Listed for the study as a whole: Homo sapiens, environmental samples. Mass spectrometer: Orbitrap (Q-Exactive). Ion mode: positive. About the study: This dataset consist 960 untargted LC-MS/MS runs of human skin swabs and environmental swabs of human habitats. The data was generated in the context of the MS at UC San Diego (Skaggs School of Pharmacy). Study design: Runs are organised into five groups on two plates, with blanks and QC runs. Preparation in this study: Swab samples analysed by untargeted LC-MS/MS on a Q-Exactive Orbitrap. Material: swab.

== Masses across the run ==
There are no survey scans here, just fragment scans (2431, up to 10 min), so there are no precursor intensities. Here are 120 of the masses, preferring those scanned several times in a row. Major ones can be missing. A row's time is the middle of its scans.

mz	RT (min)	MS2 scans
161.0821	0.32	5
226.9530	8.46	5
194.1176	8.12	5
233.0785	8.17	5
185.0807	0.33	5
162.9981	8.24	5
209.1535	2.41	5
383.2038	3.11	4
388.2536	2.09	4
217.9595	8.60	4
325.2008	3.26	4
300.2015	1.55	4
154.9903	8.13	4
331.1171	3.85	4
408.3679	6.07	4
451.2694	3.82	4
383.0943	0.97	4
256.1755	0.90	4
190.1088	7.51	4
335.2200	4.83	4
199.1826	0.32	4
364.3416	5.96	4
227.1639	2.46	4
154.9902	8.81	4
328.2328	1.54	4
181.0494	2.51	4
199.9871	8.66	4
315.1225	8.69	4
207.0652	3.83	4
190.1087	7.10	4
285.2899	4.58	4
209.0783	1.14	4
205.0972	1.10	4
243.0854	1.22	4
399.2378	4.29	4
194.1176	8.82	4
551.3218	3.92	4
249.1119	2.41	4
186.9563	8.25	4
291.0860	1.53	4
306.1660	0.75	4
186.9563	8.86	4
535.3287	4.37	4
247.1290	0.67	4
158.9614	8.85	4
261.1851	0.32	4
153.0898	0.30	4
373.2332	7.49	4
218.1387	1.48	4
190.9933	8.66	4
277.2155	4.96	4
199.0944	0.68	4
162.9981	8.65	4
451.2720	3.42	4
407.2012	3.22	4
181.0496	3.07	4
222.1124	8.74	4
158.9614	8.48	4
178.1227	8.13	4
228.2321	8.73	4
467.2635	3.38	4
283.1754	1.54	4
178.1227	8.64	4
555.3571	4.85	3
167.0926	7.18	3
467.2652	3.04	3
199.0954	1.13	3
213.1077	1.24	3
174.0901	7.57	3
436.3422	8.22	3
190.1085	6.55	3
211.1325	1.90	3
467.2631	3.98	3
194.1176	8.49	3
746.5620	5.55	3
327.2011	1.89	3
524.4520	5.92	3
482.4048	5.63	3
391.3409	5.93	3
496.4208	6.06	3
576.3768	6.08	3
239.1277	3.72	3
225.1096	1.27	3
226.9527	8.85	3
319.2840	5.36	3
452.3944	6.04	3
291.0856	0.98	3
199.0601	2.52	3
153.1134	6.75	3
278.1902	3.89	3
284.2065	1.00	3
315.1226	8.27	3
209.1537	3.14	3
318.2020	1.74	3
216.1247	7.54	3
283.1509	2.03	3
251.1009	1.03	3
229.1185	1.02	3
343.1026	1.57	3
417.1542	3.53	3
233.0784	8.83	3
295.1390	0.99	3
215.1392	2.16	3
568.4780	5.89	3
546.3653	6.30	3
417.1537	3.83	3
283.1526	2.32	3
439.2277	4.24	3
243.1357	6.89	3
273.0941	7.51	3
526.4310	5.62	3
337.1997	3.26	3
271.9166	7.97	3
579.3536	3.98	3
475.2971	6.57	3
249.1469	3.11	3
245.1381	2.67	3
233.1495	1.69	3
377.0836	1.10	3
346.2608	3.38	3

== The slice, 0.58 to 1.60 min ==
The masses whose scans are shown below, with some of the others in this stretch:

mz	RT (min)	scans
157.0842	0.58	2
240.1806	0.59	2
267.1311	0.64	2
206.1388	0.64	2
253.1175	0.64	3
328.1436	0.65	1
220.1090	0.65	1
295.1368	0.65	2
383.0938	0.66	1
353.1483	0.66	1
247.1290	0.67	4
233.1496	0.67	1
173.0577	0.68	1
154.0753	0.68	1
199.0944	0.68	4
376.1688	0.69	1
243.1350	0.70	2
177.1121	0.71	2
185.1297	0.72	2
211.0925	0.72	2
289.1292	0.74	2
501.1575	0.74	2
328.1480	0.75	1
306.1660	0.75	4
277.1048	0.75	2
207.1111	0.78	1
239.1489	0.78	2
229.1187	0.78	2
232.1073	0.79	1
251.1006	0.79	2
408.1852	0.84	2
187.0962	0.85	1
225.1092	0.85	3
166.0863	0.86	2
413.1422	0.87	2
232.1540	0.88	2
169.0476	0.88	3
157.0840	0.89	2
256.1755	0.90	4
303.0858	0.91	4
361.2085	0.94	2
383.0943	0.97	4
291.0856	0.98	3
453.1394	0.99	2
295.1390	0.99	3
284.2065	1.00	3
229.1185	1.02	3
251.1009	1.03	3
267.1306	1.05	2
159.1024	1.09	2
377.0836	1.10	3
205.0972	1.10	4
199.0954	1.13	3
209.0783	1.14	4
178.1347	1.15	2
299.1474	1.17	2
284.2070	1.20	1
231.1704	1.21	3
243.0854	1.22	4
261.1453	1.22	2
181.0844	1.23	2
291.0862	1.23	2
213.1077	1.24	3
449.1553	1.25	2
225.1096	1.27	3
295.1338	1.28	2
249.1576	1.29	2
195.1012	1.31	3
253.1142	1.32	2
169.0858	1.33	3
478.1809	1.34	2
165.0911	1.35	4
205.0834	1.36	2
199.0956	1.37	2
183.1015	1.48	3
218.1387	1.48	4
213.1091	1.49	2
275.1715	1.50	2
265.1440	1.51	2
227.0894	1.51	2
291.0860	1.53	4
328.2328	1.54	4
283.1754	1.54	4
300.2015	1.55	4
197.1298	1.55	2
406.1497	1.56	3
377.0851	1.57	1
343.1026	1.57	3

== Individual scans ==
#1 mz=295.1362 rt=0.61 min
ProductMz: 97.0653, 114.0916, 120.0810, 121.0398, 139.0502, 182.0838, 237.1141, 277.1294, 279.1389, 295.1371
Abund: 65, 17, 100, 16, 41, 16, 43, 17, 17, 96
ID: Low-mass fragments fit 139.0502 C6H7N2O2+, 114.0916 C6H12NO+, 97.0653 C6H9O+. Formula: undetermined. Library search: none.

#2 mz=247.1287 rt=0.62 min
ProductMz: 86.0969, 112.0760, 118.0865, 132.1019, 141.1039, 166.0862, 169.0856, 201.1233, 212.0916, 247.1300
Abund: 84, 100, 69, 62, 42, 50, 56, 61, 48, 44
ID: Likely formula C10H18N2O5 ([M+H]+, ion C10H19N2O5+). (p = 0.94). Class: Carboxylic acids and derivatives.
Fragment ions: 247.1300 C10H19N2O5+ (precursor); 212.0916 C10H14NO4+; 201.1233 C9H17N2O3+; 169.0856 C9H13O3+; 166.0862 C9H12NO2+; 132.1019 C6H14NO2+; 118.0865 C5H12NO2+; 112.0760 C6H10NO+; 86.0969 C5H12N+

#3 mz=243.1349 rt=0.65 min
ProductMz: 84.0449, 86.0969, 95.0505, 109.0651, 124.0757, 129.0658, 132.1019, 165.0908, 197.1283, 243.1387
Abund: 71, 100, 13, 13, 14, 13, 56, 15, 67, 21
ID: Tentative composition C11H19N2O4+. This scan alone may not settle the call. (p = 0.72).
Possible structures for C11H18N2O4 [M+H]+ (probability): 3-(5-butan-2-yl-3,6-dioxopiperazin-2-yl)propanoic acid, CCC(C)C1NC(=O)C(CCC(=O)O)NC1=O: 5%; PyroglutamylIsoleucine, CCC(C)C(NC(=O)C1CCC(=O)N1)C(=O)O: 4%; Pyroglutamylleucine, CC(C)CC(NC(=O)C1CCC(=O)N1)C(=O)O: 3%; not listed: 88%
Fragment ions: 197.1283 C10H17N2O2+; 165.0908 C10H13O2+; 132.1019 C6H14NO2+; 129.0658 C5H9N2O2+; 124.0757 C7H10NO+; 109.0651 C7H9O+; 86.0969 C5H12N+; 84.0449 C4H6NO+

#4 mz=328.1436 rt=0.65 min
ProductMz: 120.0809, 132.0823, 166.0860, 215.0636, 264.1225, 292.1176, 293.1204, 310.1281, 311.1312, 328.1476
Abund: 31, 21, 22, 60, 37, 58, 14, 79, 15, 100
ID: Low-mass fragments fit 120.0809 C8H10N+. Formula: undetermined. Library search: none.

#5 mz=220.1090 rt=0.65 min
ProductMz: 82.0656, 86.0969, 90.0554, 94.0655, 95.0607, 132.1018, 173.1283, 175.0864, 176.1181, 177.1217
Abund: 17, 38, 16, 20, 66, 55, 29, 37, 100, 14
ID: Likely formula C11H13N3O2 ([M+H]+, ion C11H14N3O2+). (p = 0.77).
Fragment ions: 176.1181 C10H14N3+; 175.0864 C10H11N2O+; 95.0607 C5H7N2+; 94.0655 C6H8N+; 90.0554 C3H8NO2+; 82.0656 C5H8N+

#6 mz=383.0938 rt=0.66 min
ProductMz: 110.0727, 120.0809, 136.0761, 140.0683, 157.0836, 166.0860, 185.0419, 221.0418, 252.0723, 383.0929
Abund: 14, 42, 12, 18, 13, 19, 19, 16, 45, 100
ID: Mass differences fit C6H10O5 to 221.0418. Low-mass fragments fit 136.0761 C8H10NO+, 120.0809 C8H10N+. Formula: undetermined. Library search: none.

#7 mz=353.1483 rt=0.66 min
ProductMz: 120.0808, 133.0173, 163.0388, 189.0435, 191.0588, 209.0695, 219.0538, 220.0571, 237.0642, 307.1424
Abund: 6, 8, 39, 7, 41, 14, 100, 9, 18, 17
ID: Mass differences fit CH2O2 to 307.1424. Low-mass fragments fit 120.0808 C8H10N+. Ranked ion formulas (unconfirmed): C12H25N4O6S+ 0.23. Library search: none.

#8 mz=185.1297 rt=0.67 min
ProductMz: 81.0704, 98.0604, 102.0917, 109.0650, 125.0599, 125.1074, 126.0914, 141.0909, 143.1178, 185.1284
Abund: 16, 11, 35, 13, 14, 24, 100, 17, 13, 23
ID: Likely formula C9H16N2O2 ([M+H]+, ion C9H17N2O2+). (p = 0.88).
Possible structures for C9H16N2O2 [M+H]+ (probability): N-[3-(2-oxopyrrolidin-1-yl)propyl]acetamide, CC(=O)NCCCN1CCCC1=O: 10%; not listed: 90%
Fragment ions: 185.1284 C9H17N2O2+ (precursor); 143.1178 C7H15N2O+; 141.0909 C8H13O2+; 126.0914 C7H12NO+; 125.1074 C7H13N2+; 125.0599 C7H9O2+; 109.0650 C7H9O+; 102.0917 C5H12NO+; 98.0604 C5H8NO+; 81.0704 C6H9+

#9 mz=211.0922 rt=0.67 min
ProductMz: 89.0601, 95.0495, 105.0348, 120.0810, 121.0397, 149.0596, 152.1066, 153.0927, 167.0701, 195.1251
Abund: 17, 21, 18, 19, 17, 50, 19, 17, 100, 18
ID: Low-mass fragments fit 95.0495 C6H7O+. Formula: undetermined. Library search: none.

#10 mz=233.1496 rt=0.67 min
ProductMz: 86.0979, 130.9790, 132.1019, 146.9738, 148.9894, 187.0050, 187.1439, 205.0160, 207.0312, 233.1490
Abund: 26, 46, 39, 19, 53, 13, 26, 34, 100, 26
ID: Composition C10H21N2O4+; not identified further. This scan alone may not settle the call. Some main peaks are unassigned, so the spectrum may be mixed.

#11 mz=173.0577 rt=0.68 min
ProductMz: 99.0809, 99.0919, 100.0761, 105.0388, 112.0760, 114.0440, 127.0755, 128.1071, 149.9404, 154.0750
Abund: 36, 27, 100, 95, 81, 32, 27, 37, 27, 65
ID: Formula: undetermined. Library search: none.

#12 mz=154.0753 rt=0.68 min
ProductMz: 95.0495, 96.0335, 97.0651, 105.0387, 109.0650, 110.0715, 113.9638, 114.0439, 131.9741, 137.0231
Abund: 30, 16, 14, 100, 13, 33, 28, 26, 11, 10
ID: Low-mass fragments fit 109.0650 C7H9O+, 97.0651 C6H9O+, 95.0495 C6H7O+. Formula: undetermined. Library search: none.

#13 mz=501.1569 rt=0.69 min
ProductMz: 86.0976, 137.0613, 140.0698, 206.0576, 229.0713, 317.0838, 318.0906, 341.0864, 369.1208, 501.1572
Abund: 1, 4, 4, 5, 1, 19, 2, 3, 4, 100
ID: Tentative composition C20H30NaO13+. This scan alone may not settle the call. (p = 0.86).
Possible structures for C20H30O13 [M+Na]+ (probability): Kelampayoside A, COc1cc(OC2OC(COC3OCC(O)(CO)C3O)C(O)C(O)C2O)cc(OC)c1OC: 22%; not listed: 78%
Fragment ions: 501.1572 C20H30NaO13+ (precursor); 341.0864 C15H17O9+; 317.0838 C11H18NaO9+; 229.0713 C10H13O6+; 206.0576 C11H10O4+•

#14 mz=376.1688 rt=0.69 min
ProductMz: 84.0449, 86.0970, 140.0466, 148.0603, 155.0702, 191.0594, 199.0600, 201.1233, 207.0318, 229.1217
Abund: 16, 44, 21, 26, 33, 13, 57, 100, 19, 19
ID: Tentative composition C15H26N3O8+. This scan alone may not settle the call. (p = 0.61).
Fragment ions: 229.1217 C13H15N3O+•; 201.1233 C9H17N2O3+; 199.0600 C9H11O5+; 191.0594 C13H7N2+; 155.0702 C8H11O3+; 148.0603 C5H10NO4+; 140.0466 C7H8O3+•; 86.0970 C5H12N+; 84.0449 C4H6NO+

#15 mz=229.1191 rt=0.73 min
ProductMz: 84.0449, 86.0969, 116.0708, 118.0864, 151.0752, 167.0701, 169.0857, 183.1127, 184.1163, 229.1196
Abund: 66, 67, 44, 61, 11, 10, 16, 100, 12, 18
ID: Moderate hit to Pyroglutamylvaline, CC(C)C(NC(=O)C1CCC(=O)N1)C(=O)O; C10H16N2O4 as [M+H]+. The formula is firmer than the structure. Class: Carboxylic acids and derivatives.
Fragment ions: 229.1196 C10H17N2O4+ (precursor); 183.1127 C9H15N2O2+; 118.0864 C5H12NO2+; 116.0708 C5H10NO2+; 86.0969 C5H12N+; 84.0449 C4H6NO+

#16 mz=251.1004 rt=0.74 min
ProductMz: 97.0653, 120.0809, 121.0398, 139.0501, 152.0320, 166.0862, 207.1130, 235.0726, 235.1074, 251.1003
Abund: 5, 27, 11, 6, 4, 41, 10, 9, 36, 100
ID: Elutes with scan 15, and together they fit one molecule, C10H16N2O4, as [M+H]+ there and [M+Na]+ here. That would make the ion C10H16N2NaO4+.
Fragment ions: 251.1003 C10H16N2NaO4+ (precursor); 166.0862 C9H12NO2+; 152.0320 C5H7NNaO3+; 139.0501 C6H7N2O2+; 121.0398 C6H5N2O+; 120.0809 C8H10N+; 97.0653 C6H9O+

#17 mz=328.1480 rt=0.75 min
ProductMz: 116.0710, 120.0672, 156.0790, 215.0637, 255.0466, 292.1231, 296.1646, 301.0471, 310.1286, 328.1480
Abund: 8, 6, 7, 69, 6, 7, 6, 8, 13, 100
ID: Tentative composition C12H23N3NaO6+. (p = 0.51).
Fragment ions: 328.1480 C12H23N3NaO6+ (precursor); 215.0637 C6H12N2NaO5+; 116.0710 C5H10NO2+

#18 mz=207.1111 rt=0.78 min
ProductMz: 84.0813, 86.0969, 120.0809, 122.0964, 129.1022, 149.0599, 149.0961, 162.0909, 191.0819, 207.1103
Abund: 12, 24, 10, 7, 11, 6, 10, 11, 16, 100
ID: Appears at about the same time as scan 8, and together they fit one molecule, C9H16N2O2, as [M+H]+ there and [M+Na]+ here. So this ion is probably C9H16N2NaO2+.

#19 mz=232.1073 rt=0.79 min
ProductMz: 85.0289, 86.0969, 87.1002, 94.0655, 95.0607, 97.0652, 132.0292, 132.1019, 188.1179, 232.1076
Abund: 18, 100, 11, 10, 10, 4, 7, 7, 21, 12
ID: Tentative composition C12H14N3O2+. This spectrum alone may not be enough to confirm it.

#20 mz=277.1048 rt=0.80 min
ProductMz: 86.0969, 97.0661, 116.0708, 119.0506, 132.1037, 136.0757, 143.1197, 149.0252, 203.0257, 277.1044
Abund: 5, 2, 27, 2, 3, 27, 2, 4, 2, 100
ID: Low-mass fragments fit 116.0708 C5H10NO2+, 86.0969 C5H12N+. Formula: undetermined. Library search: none.

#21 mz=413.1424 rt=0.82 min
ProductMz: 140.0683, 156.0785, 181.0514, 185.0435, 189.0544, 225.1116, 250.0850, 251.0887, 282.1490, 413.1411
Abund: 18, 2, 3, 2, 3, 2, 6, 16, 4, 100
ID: Likely formula C17H26O10 ([M+Na]+, ion C17H26NaO10+).

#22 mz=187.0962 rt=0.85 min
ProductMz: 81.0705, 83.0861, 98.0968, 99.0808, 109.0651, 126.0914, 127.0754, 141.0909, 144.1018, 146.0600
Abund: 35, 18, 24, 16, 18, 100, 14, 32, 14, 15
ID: Mass differences fit CH2O2 to 141.0909, C2H4O2 to 127.0754. Low-mass fragments fit 126.0914 C7H12NO+, 109.0651 C7H9O+, 99.0808 C6H11O+, 83.0861 C6H11+, 81.0705 C6H9+. Formula: undetermined. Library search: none.

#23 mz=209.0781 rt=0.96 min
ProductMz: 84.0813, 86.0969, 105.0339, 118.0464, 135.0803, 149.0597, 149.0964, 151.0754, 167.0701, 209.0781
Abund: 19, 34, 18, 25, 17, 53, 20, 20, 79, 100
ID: Formula: undetermined. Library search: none.

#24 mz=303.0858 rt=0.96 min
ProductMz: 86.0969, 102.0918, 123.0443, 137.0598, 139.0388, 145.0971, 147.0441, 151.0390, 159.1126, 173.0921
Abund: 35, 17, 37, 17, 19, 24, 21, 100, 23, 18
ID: Low-mass fragments fit 173.0921 C7H13N2O3+, 145.0971 C6H13N2O2+, 123.0443 C7H7O2+, 102.0918 C5H12NO+, 86.0969 C5H12N+. Formula: undetermined. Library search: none.

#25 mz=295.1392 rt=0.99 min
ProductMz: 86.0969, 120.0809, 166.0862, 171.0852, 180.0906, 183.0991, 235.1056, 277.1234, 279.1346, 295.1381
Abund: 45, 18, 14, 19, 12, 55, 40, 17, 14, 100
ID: Low-mass fragments fit 120.0809 C8H10N+, 86.0969 C5H12N+. Formula: undetermined. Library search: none.

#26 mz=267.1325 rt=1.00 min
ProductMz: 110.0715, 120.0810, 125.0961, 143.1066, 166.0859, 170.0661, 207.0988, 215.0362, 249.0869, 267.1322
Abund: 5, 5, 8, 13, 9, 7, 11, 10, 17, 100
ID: Tentative composition C13H19N2O4+. This scan alone may not settle the call.

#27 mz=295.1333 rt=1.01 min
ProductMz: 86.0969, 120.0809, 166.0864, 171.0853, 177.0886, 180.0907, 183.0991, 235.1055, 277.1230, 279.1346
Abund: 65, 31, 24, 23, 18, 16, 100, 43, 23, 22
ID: Mass differences fit H2O to 277.1230. Low-mass fragments fit 120.0809 C8H10N+, 86.0969 C5H12N+. Formula: undetermined. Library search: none.

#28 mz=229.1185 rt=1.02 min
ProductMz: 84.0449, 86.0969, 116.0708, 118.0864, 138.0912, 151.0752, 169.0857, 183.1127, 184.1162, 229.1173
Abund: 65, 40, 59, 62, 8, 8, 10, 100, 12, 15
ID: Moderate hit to Pyroglutamylvaline, CC(C)C(NC(=O)C1CCC(=O)N1)C(=O)O; C10H16N2O4 as [M+H]+. The formula is firmer than the structure. (Carboxylic acids and derivatives).
Fragment ions: 229.1173 C10H17N2O4+ (precursor); 183.1127 C9H15N2O2+; 138.0912 C8H12NO+; 118.0864 C5H12NO2+; 116.0708 C5H10NO2+; 86.0969 C5H12N+; 84.0449 C4H6NO+

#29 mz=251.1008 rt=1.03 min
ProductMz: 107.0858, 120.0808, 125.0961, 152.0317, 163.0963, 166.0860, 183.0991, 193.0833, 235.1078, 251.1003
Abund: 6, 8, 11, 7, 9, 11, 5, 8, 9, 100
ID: Comes out with scan 28, and together they fit one molecule, C10H16N2O4, as [M+H]+ there and [M+Na]+ here. The ion is then C10H16N2NaO4+.
Possible structures for C10H16N2O4 [M+Na]+ (probability): 3-(3,6-dioxo-5-propan-2-ylpiperazin-2-yl)propanoic acid, CC(C)C1NC(=O)C(CCC(=O)O)NC1=O: 23%; not listed: 77%
Fragment ions: 251.1003 C10H16N2NaO4+ (precursor); 193.0833 C9H14NaO3+; 183.0991 C8H16NaO3+; 166.0860 C9H12NO2+; 163.0963 C7H15O4+; 152.0317 C5H7NNaO3+; 125.0961 C8H13O+; 120.0808 C8H10N+; 107.0858 C8H11+

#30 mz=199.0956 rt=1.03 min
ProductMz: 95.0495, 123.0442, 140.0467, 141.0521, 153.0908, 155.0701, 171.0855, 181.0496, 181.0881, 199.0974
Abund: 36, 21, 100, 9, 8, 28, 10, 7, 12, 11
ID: Likely formula C10H14O4 ([M+H]+, ion C10H15O4+). This scan alone may not settle the call. (p = 0.87).
Fragment ions: 199.0974 C10H15O4+ (precursor); 155.0701 C8H11O3+; 153.0908 C9H13O2+; 140.0467 C7H8O3+•; 123.0442 C7H7O2+; 95.0495 C6H7O+

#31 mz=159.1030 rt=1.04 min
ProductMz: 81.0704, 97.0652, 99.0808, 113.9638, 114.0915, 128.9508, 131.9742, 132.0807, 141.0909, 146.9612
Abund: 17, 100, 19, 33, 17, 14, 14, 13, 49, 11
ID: Low-mass fragments fit 132.0807 C9H10N+, 99.0808 C6H11O+, 97.0652 C6H9O+, 81.0704 C6H9+. Formula: undetermined. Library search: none.

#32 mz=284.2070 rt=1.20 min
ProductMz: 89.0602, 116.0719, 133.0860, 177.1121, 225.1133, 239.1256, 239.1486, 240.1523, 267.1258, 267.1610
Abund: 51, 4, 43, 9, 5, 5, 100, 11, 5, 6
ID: [M+NH4]+ of C12H26O6; best candidate, uncertain: 3,6,9,12,15-Pentaoxaheptadecan-1-ol, CCOCCOCCOCCOCCOCCO. (p = 0.52). Class: Organooxygen compounds.
Possible structures for C12H26O6 [M+NH4]+ (probability): 3,6,9,12,15-Pentaoxaheptadecan-1-ol, CCOCCOCCOCCOCCOCCO: 52%; not listed: 48%
Fragment ions: 239.1486 C10H23O6+; 133.0860 C6H13O3+; 89.0602 C4H9O2+

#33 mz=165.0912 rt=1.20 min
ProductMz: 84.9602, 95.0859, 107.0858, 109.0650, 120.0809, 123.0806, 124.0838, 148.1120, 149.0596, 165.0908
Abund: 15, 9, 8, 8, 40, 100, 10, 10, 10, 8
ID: Low-mass fragments fit 120.0809 C8H10N+, 109.0650 C7H9O+, 107.0858 C8H11+, 95.0859 C7H11+. Formula: undetermined. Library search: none.

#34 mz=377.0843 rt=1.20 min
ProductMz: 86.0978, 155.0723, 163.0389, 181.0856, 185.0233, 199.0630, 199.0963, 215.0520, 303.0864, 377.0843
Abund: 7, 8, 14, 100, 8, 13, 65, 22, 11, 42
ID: [M+Na]+ of C16H18O9; best candidate, uncertain: Chlorogenic Acid, O=C(C=Cc1ccc(O)c(O)c1)OC1CC(O)(C(=O)O)CC(O)C1O. (p = 0.64).
Possible structures for C16H18O9 [M+Na]+ (probability): Chlorogenic Acid, O=C(C=Cc1ccc(O)c(O)c1)OC1CC(O)(C(=O)O)CC(O)C1O: 64%; Cryptochlorogenic acid, O=C(C=Cc1ccc(O)c(O)c1)OC1C(O)CC(O)(C(=O)O)CC1O: 12%; O=COC1(O)CC(O)C(OC(=O)C=Cc2ccc(O)c(O)c2)C(O)C1: 4%; 1-Caffeoylquinic acid, O=C(C=Cc1ccc(O)c(O)c1)OC1(C(=O)O)CC(O)C(O)C(O)C1: 4%; not listed: 16%
Fragment ions: 377.0843 C16H18NaO9+ (precursor); 303.0864 C16H15O6+; 215.0520 C7H12NaO6+; 199.0963 C10H15O4+; 181.0856 C10H13O3+; 163.0389 C9H7O3+

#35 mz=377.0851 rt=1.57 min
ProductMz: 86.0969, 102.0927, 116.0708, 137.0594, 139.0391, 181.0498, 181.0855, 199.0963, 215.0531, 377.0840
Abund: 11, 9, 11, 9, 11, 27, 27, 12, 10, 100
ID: Low-mass fragments fit 139.0391 C7H7O3+, 116.0708 C5H10NO2+, 86.0969 C5H12N+. Formula: undetermined. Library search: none.

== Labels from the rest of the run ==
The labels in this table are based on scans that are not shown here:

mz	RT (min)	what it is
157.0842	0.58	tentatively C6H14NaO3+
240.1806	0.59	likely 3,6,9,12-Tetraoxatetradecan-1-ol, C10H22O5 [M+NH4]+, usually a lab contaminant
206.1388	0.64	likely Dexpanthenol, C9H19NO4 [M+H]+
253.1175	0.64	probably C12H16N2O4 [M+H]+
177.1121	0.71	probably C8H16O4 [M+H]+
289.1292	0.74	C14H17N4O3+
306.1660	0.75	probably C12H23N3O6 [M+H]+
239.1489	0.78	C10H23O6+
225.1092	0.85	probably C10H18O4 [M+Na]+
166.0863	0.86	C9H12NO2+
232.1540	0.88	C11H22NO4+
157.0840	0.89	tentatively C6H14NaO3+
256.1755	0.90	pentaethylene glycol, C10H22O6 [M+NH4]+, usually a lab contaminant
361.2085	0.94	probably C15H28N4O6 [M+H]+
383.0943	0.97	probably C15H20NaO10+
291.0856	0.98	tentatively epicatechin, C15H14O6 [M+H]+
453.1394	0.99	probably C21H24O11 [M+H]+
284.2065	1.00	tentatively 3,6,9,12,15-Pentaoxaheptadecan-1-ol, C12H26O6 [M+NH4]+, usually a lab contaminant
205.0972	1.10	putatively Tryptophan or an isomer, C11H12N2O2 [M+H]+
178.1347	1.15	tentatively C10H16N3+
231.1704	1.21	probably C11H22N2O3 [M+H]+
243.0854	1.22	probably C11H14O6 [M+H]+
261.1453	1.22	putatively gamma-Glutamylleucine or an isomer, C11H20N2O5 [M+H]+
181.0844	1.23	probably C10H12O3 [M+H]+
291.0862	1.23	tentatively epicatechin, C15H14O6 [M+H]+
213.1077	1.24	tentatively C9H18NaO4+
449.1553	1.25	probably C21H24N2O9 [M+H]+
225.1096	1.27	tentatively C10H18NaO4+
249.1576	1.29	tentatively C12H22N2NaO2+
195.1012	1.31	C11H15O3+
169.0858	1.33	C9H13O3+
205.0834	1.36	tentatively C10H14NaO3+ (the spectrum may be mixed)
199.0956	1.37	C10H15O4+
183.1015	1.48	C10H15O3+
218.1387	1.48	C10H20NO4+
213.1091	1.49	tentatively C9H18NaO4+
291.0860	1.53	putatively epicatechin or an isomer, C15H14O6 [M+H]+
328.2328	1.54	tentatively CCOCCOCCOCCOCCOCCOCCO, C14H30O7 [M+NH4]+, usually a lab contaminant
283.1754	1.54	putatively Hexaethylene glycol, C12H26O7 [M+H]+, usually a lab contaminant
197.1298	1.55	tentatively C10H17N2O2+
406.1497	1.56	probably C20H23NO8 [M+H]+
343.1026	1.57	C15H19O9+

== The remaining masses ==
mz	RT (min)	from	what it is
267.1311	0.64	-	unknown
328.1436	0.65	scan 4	unknown
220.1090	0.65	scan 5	probably C11H13N3O2 [M+H]+
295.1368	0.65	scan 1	unknown
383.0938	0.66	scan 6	unknown
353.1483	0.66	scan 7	unknown
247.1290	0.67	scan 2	probably C10H18N2O5 [M+H]+
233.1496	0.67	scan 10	probably C10H21N2O4+ (the spectrum may be mixed)
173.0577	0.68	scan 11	unknown
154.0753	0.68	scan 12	unknown
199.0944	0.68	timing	probably [M+Na]+ of the molecule that gives 177.1121 (C8H16O4)
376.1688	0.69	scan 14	tentatively C15H26N3O8+
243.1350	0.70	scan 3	tentatively C11H19N2O4+
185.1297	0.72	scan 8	probably C9H16N2O2 [M+H]+
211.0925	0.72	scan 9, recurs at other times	unknown (perhaps background, or a peak's tail)
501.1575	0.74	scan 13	tentatively C20H30NaO13+
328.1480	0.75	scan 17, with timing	probably [M+Na]+ of the molecule that gives 306.1660 (C12H23N3O6)
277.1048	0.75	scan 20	unknown
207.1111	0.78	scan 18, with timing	probably [M+Na]+ of the molecule that gives 185.1297 (C9H16N2O2)
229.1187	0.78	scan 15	tentatively Pyroglutamylvaline or an isomer, C10H16N2O4 [M+H]+
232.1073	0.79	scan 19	tentatively C12H14N3O2+
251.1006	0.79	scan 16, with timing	probably [M+Na]+ of the molecule that gives 229.1187 (tentatively Pyroglutamylvaline or an isomer)
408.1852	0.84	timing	probably [M+NH4]+ of the molecule that gives 413.1422 (C17H26O10)
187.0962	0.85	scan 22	unknown
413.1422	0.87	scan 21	probably C17H26O10 [M+Na]+
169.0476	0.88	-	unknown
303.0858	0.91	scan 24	unknown
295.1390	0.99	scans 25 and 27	unknown
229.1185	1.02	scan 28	tentatively Pyroglutamylvaline or an isomer, C10H16N2O4 [M+H]+
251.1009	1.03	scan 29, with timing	probably [M+Na]+ of the molecule that gives 229.1185 (tentatively Pyroglutamylvaline or an isomer)
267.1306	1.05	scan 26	tentatively C13H19N2O4+
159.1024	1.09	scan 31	unknown
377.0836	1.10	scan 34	tentatively Chlorogenic Acid, C16H18O9 [M+Na]+
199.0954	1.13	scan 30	probably C10H14O4 [M+H]+
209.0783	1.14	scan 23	unknown
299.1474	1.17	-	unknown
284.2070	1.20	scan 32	tentatively 3,6,9,12,15-Pentaoxaheptadecan-1-ol, C12H26O6 [M+NH4]+, usually a lab contaminant
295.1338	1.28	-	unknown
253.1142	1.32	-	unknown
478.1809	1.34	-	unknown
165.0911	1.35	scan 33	unknown
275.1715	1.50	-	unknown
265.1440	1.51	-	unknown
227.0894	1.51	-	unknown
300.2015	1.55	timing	probably [M+NH4]+ of the molecule that gives 283.1754 (putatively Hexaethylene glycol), usually a lab contaminant
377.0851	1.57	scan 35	unknown

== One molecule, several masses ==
- At 0.71 min, 2 masses probably come from one molecule, C8H16O4: 177.1121 [M+H]+ and 199.0944 [M+Na]+.
- At 0.72 min, 2 masses probably come from one molecule, C9H16N2O2: 185.1297 [M+H]+ and 207.1111 [M+Na]+.
- At 0.75 min, 2 masses probably come from one molecule, C12H23N3O6: 306.1660 [M+H]+ and 328.1480 [M+Na]+.
- At 0.78 min, 2 masses probably come from one molecule, tentatively Pyroglutamylvaline or an isomer (C10H16N2O4): 229.1187 [M+H]+ and 251.1006 [M+Na]+.
- At 0.87 min, 2 masses probably come from one molecule, C17H26O10: 413.1422 [M+Na]+ and 408.1852 [M+NH4]+.
- At 1.02 min, 2 masses probably come from one molecule, tentatively Pyroglutamylvaline or an isomer (C10H16N2O4): 229.1185 [M+H]+ and 251.1009 [M+Na]+.
- At 1.54 min, 2 masses probably come from one molecule, putatively Hexaethylene glycol (C12H26O7), usually a lab contaminant: 283.1754 [M+H]+ and 300.2015 [M+NH4]+.